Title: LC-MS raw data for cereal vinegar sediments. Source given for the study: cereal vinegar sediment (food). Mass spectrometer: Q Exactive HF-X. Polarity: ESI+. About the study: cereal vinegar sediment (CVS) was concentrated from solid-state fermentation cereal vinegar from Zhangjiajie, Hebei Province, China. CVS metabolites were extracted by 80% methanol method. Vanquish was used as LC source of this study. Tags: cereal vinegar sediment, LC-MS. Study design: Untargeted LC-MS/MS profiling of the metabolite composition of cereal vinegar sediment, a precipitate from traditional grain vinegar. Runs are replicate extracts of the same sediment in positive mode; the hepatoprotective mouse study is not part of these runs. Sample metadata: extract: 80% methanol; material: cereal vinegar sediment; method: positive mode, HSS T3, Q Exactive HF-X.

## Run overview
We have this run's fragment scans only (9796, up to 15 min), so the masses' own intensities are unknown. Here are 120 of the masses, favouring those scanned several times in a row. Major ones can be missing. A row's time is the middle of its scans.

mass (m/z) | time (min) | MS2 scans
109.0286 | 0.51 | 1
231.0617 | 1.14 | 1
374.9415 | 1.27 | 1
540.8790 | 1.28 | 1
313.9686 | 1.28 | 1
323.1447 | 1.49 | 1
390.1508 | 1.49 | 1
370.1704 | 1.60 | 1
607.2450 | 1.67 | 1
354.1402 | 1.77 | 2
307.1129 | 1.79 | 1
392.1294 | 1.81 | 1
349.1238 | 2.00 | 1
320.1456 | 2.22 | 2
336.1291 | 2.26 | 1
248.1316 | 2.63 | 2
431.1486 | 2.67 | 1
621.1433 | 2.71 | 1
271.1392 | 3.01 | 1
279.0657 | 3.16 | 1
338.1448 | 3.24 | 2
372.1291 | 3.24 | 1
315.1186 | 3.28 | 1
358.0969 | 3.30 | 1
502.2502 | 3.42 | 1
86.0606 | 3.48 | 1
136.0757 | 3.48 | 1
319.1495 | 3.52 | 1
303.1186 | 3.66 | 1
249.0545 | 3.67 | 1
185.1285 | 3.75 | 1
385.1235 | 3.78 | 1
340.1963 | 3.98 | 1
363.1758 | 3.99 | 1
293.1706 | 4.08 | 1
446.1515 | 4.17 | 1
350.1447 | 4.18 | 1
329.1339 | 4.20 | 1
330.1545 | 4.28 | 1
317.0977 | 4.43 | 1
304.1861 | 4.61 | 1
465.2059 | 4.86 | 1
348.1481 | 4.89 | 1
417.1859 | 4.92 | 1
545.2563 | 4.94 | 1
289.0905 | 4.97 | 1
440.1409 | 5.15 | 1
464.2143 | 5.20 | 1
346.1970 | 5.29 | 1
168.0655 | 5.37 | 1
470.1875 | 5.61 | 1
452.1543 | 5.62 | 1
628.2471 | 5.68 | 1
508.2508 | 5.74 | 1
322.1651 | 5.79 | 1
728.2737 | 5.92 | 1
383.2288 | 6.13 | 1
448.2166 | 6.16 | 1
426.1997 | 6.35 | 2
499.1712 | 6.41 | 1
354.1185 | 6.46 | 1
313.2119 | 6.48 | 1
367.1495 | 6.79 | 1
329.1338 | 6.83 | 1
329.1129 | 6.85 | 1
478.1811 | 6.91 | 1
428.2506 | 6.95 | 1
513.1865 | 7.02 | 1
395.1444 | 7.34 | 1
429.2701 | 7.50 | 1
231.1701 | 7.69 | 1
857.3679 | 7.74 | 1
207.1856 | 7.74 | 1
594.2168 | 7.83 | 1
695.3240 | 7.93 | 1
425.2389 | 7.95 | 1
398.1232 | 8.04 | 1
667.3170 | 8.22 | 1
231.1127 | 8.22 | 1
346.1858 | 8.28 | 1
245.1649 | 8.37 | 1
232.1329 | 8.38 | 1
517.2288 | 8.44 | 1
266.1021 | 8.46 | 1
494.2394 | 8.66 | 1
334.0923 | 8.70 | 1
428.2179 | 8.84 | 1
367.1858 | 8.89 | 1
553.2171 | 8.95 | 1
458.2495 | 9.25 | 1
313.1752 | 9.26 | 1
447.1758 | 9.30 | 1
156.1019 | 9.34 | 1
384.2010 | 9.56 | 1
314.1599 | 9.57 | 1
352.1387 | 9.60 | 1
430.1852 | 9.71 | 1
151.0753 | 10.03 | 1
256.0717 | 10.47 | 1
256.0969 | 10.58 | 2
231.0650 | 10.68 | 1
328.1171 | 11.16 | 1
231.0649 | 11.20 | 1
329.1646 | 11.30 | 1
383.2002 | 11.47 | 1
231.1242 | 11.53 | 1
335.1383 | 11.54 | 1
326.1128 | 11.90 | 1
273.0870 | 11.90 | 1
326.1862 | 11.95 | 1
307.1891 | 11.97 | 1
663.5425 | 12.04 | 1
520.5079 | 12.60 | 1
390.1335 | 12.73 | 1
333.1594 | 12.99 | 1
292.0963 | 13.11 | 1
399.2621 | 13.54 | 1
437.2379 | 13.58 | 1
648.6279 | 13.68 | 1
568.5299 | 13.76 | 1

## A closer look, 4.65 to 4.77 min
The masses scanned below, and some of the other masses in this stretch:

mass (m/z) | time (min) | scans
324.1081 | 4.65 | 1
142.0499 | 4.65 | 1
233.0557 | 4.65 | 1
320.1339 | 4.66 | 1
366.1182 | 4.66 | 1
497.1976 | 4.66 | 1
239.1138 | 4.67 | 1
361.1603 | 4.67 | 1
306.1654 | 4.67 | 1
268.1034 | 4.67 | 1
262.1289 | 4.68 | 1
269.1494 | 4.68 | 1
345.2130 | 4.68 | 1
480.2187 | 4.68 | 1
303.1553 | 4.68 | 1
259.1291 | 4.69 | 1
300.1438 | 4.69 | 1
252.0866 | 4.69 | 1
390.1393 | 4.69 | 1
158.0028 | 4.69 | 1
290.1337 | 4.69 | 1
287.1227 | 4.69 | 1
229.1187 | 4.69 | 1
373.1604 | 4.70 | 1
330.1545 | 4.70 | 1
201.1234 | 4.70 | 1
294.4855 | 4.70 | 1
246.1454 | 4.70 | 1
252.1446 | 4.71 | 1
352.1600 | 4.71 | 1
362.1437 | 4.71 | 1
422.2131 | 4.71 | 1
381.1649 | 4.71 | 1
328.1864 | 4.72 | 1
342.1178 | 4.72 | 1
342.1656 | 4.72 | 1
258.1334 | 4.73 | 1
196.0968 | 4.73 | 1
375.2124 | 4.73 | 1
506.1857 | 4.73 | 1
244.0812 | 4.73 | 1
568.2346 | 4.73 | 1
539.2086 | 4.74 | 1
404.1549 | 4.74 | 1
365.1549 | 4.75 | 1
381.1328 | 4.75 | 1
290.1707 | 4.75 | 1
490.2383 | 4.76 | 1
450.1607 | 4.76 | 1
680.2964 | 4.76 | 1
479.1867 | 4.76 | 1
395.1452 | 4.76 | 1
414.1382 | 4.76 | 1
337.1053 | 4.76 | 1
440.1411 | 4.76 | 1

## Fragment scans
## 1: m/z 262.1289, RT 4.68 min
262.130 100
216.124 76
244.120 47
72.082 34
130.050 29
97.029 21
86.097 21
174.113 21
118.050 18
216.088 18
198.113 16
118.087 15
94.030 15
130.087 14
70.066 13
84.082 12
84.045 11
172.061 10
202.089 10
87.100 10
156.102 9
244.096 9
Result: Ion formula C11H20NO6+; adduct and structure open.
Fragment ions:
262.130: precursor
244.120: C11H18NO5+ loss of H2O
216.124: C10H18NO4+ loss of CH2O2
216.088: C9H14NO5+ loss of C2H6O
198.113: C10H16NO3+ loss of CH2O2 + H2O
174.113: C8H16NO3+ loss of C3H4O3
172.061: C7H10NO4+ loss of C4H10O2
156.102: C8H14NO2+
130.087: C6H12NO2+
130.050: C5H8NO3+
118.087: C5H12NO2+
118.050: C4H8NO3+
97.029: C5H5O2+
94.030: C5H4NO+
86.097: C5H12N+
84.082: C5H10N+
84.045: C4H6NO+
72.082: C4H10N+
70.066: C4H8N+

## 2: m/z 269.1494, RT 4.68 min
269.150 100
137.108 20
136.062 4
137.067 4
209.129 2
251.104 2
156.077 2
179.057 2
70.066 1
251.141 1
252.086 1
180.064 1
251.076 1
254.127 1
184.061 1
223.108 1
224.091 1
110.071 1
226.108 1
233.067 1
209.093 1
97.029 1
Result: Ion formula C13H21N2O4+; adduct and structure open. This ion alone may not settle the call.
Fragment ions:
269.150: precursor
251.141: C13H19N2O3+ loss of H2O
226.108: C11H16NO4+ loss of C2H5N
223.108: C11H15N2O3+ loss of C2H6O
209.129: C11H17N2O2+ loss of C2H4O2
184.061: C8H10NO4+ loss of C5H11N
137.108: C8H13N2+
70.066: C4H8N+

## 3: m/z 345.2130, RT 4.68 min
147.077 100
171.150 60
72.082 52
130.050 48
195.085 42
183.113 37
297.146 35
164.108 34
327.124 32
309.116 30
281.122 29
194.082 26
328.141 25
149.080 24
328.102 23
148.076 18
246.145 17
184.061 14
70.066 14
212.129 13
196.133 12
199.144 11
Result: Tentative composition C15H29N4O5+. This ion alone may not settle the call.
Fragment ions:
246.145: C10H20N3O4+ loss of C5H9NO
212.129: C11H18NO3+
199.144: C10H19N2O2+
196.133: C9H16N4O+•
184.061: C8H10NO4+
183.113: C9H15N2O2+
171.150: C9H19N2O+
164.108: C10H14NO+
148.076: C9H10NO+
147.077: C5H11N2O3+
130.050: C5H8NO3+
72.082: C4H10N+
70.066: C4H8N+

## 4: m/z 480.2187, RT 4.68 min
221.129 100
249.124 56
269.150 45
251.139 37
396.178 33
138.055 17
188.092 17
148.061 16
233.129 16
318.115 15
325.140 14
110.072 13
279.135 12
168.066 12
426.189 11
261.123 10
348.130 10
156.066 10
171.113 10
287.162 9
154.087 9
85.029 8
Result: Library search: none. Formula: undetermined. Mass differences fit 3 H2O to 426.189. Low-mass fragments fit 168.066 C8H10NO3+, 154.087 C8H12NO2+, 110.072 C5H8N3+, 85.029 C4H5O2+.

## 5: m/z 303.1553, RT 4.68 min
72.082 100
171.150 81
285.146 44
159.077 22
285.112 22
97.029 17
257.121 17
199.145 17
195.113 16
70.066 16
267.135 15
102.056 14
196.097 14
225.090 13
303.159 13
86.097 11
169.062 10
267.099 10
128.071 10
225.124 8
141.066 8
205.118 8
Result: Tentative composition C13H23N2O6+. This ion alone may not settle the call.
Fragment ions:
303.159: precursor
285.146: C13H21N2O5+ loss of H2O
267.135: C13H19N2O4+ loss of 2 H2O
225.124: C11H17N2O3+ loss of C2H6O3
205.118: C8H17N2O4+ loss of C5H6O2
199.145: C10H19N2O2+
196.097: C10H14NO3+
195.113: C10H15N2O2+
171.150: C9H19N2O+
169.062: C7H9N2O3+
159.077: C6H11N2O3+
141.066: C6H9N2O2+
128.071: C6H10NO2+
102.056: C4H8NO2+
97.029: C5H5O2+
86.097: C5H12N+
72.082: C4H10N+
70.066: C4H8N+

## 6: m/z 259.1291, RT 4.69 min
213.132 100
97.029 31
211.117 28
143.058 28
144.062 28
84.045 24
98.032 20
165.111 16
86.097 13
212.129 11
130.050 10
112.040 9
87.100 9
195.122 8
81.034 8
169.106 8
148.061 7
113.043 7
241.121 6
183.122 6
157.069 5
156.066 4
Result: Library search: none. Formula: undetermined. Low-mass fragments fit 130.050 C5H8NO3+, 112.040 C5H6NO2+, 97.029 C5H5O2+, 86.097 C5H12N+, 84.045 C4H6NO+, 81.034 C5H5O+. Commonly read as 84.045 (glutamate or glutamine fragment), though other structures fit.

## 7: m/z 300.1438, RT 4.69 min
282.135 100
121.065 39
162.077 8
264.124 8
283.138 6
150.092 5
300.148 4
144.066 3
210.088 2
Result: Likely formula C14H21NO6 ([M+H]+, ion C14H22NO6+).
Fragment ions:
300.148: precursor
282.135: C14H20NO5+ loss of H2O
264.124: C14H18NO4+ loss of 2 H2O
162.077: C6H12NO4+
150.092: C9H12NO+
121.065: C8H9O+
Ranked candidates for C14H21NO6 [M+H]+:
Oc1ccc(CCNCC2(O)OCC(O)C(O)C2O)cc1 (in silico), p=0.06
OCC1OC(O)(CNCCc2ccc(O)cc2)C(O)C1O (in silico), p=0.05
none of these, p=0.89

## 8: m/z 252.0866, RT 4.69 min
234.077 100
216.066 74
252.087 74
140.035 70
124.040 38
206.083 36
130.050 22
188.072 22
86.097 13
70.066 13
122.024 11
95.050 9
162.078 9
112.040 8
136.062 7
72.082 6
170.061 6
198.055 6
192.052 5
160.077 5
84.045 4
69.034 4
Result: Ion formula C12H14NO5+; adduct and structure open.
Fragment ions:
252.087: precursor
234.077: C12H12NO4+ loss of H2O
216.066: C12H10NO3+ loss of 2 H2O
206.083: C11H12NO3+ loss of CH2O2
198.055: C12H8NO2+ loss of 3 H2O
188.072: C11H10NO2+ loss of CH2O2 + H2O
170.061: C11H8NO+
160.077: C10H10NO+ loss of C2H4O4
140.035: C6H6NO3+
130.050: C5H8NO3+
124.040: C6H6NO2+
122.024: C6H4NO2+
112.040: C5H6NO2+
95.050: C6H7O+
84.045: C4H6NO+
72.082: C4H10N+
70.066: C4H8N+

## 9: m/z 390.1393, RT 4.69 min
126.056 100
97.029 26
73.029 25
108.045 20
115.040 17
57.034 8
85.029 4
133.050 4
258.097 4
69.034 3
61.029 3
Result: Ion formula C16H24NO10+; adduct and structure open.
Fragment ions:
126.056: C6H8NO2+
115.040: C5H7O3+
108.045: C6H6NO+
97.029: C5H5O2+
85.029: C4H5O2+
73.029: C3H5O2+
57.034: C3H5O+

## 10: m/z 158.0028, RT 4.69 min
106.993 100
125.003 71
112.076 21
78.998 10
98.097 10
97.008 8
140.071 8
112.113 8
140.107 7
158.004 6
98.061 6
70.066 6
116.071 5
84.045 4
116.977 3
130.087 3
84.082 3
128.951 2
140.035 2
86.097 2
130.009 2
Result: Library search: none. Formula: undetermined.

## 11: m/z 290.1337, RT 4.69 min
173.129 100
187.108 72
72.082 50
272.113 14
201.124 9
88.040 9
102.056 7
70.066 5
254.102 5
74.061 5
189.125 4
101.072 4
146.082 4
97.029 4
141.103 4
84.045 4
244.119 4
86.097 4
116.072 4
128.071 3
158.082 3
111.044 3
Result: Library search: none. Formula: undetermined. Low-mass fragments fit 173.129 C8H17N2O2+, 102.056 C4H8NO2+, 88.040 C3H6NO2+, 72.082 C4H10N+, 70.066 C4H8N+.

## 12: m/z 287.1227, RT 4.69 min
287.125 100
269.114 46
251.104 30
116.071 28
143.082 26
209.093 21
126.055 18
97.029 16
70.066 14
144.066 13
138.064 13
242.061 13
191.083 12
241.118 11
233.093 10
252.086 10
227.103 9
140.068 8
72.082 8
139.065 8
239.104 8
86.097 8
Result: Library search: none. Formula candidates: C12H19N2O6+, score 0.89; C11H16N6NaO2+, score 0.10. Top candidate: [M+H]+ of C12H18N2O6. Under C12H19N2O6+: fragment formulas: 269.114 C12H17N2O5+, 251.104 C12H15N2O4+, 239.104 C11H15N2O4+, 233.093 C12H13N2O3+, 227.103 C10H15N2O4+, 209.093 C10H13N2O3+, 191.083 C10H11N2O2+, 144.066 C6H10NO3+, 143.082 C6H11N2O2+, 126.055 C6H8NO2+, 116.071 C5H10NO2+, 97.029 C5H5O2+, 86.097 C5H12N+, 72.082 C4H10N+, 70.066 C4H8N+. Mass differences fit H2O to 269.114, 2 H2O to 251.104, CH2O2 to 241.118, C2H4O2 to 227.103.

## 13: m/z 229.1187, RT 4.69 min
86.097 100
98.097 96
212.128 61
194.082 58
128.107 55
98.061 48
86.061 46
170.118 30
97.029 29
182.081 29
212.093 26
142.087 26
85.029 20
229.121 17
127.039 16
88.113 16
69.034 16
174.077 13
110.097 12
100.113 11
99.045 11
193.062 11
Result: Tentative composition C10H17N2O4+.
Fragment ions:
229.121: precursor
212.093: C10H14NO4+ loss of NH3
194.082: C10H12NO3+ loss of H2O + NH3
182.081: C9H12NO3+ loss of CH5NO
174.077: C7H12NO4+ loss of C3H5N
170.118: C9H16NO2+ loss of CHNO2
142.087: C7H12NO2+ loss of C3H5NO2
128.107: C7H14NO+
127.039: C6H7O3+
110.097: C7H12N+
100.113: C6H14N+
99.045: C5H7O2+
98.097: C6H12N+
98.061: C5H8NO+
97.029: C5H5O2+
88.113: C5H14N+
86.097: C5H12N+
86.061: C4H8NO+
85.029: C4H5O2+
69.034: C4H5O+

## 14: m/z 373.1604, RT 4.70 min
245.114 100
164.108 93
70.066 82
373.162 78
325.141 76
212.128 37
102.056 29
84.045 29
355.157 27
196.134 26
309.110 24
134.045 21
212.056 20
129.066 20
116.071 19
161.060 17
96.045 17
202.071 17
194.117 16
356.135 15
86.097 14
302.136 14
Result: Likely formula C16H24N2O8 ([M+H]+, ion C16H25N2O8+).
Fragment ions:
373.162: precursor
356.135: C16H22NO8+ loss of NH3
325.141: C15H21N2O6+ loss of CH4O2
309.110: C14H17N2O6+
302.136: C14H22O7+•
245.114: C10H17N2O5+
212.128: C11H18NO3+
212.056: C9H10NO5+
202.071: C8H12NO5+
196.134: C11H18NO2+
164.108: C10H14NO+
161.060: C10H9O2+
134.045: C4H8NO4+
129.066: C5H9N2O2+
116.071: C5H10NO2+
102.056: C4H8NO2+
96.045: C5H6NO+
86.097: C5H12N+
84.045: C4H6NO+
70.066: C4H8N+

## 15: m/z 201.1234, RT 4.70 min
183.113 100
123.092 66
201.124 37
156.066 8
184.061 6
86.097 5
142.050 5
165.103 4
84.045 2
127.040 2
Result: Ion formula C9H17N2O3+; adduct and structure open.
Fragment ions:
201.124: precursor
183.113: C9H15N2O2+ loss of H2O
156.066: C7H10NO3+ loss of C2H7N
142.050: C6H8NO3+ loss of C3H9N
123.092: C7H11N2+ loss of C2H6O3
86.097: C5H12N+

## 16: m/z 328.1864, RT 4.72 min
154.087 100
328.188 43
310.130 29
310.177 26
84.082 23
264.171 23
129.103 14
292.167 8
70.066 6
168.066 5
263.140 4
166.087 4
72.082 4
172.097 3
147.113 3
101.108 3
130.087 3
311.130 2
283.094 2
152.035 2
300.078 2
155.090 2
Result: Tentative composition C15H26N3O5+.
Fragment ions:
328.188: precursor
310.177: C15H24N3O4+ loss of H2O
292.167: C15H22N3O3+ loss of 2 H2O
264.171: C14H22N3O2+ loss of CH2O2 + H2O
263.140: C14H19N2O3+
168.066: C8H10NO3+
166.087: C9H12NO2+
154.087: C8H12NO2+
129.103: C6H13N2O+
84.082: C5H10N+
70.066: C4H8N+

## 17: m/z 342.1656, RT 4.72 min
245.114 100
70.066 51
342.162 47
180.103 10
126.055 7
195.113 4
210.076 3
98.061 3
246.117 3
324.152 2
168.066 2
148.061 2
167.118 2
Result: Ion formula C15H24N3O6+; adduct and structure open.
Fragment ions:
245.114: C10H17N2O5+ loss of C5H7NO
195.113: C10H15N2O2+
180.103: C10H14NO2+
126.055: C6H8NO2+
70.066: C4H8N+

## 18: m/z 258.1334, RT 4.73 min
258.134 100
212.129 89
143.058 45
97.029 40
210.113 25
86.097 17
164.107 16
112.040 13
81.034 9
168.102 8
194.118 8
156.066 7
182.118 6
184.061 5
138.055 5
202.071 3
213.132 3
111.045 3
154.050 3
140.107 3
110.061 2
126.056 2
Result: Ion formula C12H20NO5+; adduct and structure open. Class: Carboxylic acids and derivatives.
Fragment ions:
258.134: precursor
212.129: C11H18NO3+ loss of CH2O2
210.113: C11H16NO3+ loss of CH4O2
194.118: C11H16NO2+ loss of CH2O2 + H2O
184.061: C8H10NO4+ loss of C4H10O
182.118: C10H16NO2+ loss of C2H4O3
168.102: C9H14NO2+ loss of C3H6O3
164.107: C10H14NO+ loss of C2H6O4
156.066: C7H10NO3+
138.055: C7H8NO2+
112.040: C5H6NO2+
97.029: C5H5O2+
86.097: C5H12N+
81.034: C5H5O+

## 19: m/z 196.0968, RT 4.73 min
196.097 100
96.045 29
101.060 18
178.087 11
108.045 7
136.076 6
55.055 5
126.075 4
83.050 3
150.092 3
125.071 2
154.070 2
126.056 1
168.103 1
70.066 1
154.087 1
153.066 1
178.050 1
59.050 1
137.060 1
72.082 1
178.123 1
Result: Ion formula C10H14NO3+; adduct and structure open.
Fragment ions:
196.097: precursor
178.087: C10H12NO2+ loss of H2O
150.092: C9H12NO+ loss of CH2O2
136.076: C8H10NO+ loss of C2H4O2
126.056: C6H8NO2+ loss of C4H6O
108.045: C6H6NO+ loss of C4H8O2
101.060: C5H9O2+ loss of C5H5NO
96.045: C5H6NO+
83.050: C5H7O+
55.055: C4H7+

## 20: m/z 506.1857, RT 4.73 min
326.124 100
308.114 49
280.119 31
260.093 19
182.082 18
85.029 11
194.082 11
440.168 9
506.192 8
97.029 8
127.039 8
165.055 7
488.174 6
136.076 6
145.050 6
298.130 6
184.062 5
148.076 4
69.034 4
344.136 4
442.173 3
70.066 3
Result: Likely formula C21H31NO13 ([M+H]+, ion C21H32NO13+).
Fragment ions:
506.192: precursor
326.124: C15H20NO7+
308.114: C15H18NO6+
298.130: C14H20NO6+
280.119: C14H18NO5+
260.093: C14H14NO4+
194.082: C10H12NO3+
184.062: C8H10NO4+
182.082: C9H12NO3+
165.055: C9H9O3+
148.076: C9H10NO+
145.050: C6H9O4+
136.076: C8H10NO+
127.039: C6H7O3+
97.029: C5H5O2+
85.029: C4H5O2+
69.034: C4H5O+

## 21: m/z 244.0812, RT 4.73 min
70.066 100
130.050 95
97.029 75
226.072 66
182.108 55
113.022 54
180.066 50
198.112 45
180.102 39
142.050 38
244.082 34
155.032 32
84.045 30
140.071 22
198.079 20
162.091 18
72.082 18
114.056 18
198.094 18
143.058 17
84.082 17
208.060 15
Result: Likely formula C10H13NO6 ([M+H]+, ion C10H14NO6+). Class: Carboxylic acids and derivatives.
Fragment ions:
244.082: precursor
226.072: C10H12NO5+ loss of H2O
180.066: C9H10NO3+ loss of CH2O2 + H2O
142.050: C6H8NO3+
140.071: C7H10NO2+
130.050: C5H8NO3+
114.056: C5H8NO2+
97.029: C5H5O2+
84.082: C5H10N+
84.045: C4H6NO+
72.082: C4H10N+
70.066: C4H8N+

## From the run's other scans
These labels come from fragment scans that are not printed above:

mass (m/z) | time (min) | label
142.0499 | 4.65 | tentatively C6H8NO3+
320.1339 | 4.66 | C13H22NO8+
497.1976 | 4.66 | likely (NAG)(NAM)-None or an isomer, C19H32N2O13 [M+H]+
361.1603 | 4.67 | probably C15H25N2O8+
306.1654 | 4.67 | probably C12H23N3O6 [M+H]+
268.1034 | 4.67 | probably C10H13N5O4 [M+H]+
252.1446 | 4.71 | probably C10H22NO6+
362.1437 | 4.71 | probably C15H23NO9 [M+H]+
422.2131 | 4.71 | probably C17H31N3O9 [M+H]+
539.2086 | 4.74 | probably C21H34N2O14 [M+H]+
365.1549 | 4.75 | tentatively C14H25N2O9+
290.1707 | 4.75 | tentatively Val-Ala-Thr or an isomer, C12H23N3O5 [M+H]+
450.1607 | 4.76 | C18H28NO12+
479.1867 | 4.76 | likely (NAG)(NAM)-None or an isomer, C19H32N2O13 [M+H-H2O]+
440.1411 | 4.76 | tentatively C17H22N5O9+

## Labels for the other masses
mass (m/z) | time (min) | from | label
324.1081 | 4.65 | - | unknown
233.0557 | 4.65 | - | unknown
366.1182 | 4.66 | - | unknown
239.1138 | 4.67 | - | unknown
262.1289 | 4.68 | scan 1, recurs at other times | C11H20NO6+ (perhaps background, or a peak's tail)
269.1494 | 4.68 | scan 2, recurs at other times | probably C13H21N2O4+ (perhaps background, or a peak's tail)
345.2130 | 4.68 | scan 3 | tentatively C15H29N4O5+
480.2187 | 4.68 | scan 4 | unknown
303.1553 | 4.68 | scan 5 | tentatively C13H23N2O6+
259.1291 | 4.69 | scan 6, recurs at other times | unknown (perhaps background, or a peak's tail)
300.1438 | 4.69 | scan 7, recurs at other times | probably C14H21NO6 [M+H]+ (perhaps background, or a peak's tail)
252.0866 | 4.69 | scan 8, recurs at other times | C12H14NO5+ (perhaps background, or a peak's tail)
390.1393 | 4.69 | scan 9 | C16H24NO10+
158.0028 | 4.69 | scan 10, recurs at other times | unknown (perhaps background, or a peak's tail)
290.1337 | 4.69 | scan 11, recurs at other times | unknown (perhaps background, or a peak's tail)
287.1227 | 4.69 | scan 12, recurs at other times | unknown (perhaps background, or a peak's tail)
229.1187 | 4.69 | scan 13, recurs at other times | tentatively C10H17N2O4+ (perhaps background, or a peak's tail)
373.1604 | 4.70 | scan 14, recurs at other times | probably C16H24N2O8 [M+H]+ (perhaps background, or a peak's tail)
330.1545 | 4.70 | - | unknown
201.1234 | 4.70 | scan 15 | C9H17N2O3+
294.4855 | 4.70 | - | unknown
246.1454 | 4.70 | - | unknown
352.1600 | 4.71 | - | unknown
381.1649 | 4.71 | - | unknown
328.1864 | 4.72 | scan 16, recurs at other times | tentatively C15H26N3O5+ (perhaps background, or a peak's tail)
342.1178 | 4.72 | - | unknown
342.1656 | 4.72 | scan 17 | C15H24N3O6+
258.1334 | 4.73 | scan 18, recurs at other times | C12H20NO5+ (perhaps background, or a peak's tail)
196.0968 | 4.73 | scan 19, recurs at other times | C10H14NO3+ (perhaps background, or a peak's tail)
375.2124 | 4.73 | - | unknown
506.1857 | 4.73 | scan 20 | probably C21H31NO13 [M+H]+
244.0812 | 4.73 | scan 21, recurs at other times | probably C10H13NO6 [M+H]+ (perhaps background, or a peak's tail)
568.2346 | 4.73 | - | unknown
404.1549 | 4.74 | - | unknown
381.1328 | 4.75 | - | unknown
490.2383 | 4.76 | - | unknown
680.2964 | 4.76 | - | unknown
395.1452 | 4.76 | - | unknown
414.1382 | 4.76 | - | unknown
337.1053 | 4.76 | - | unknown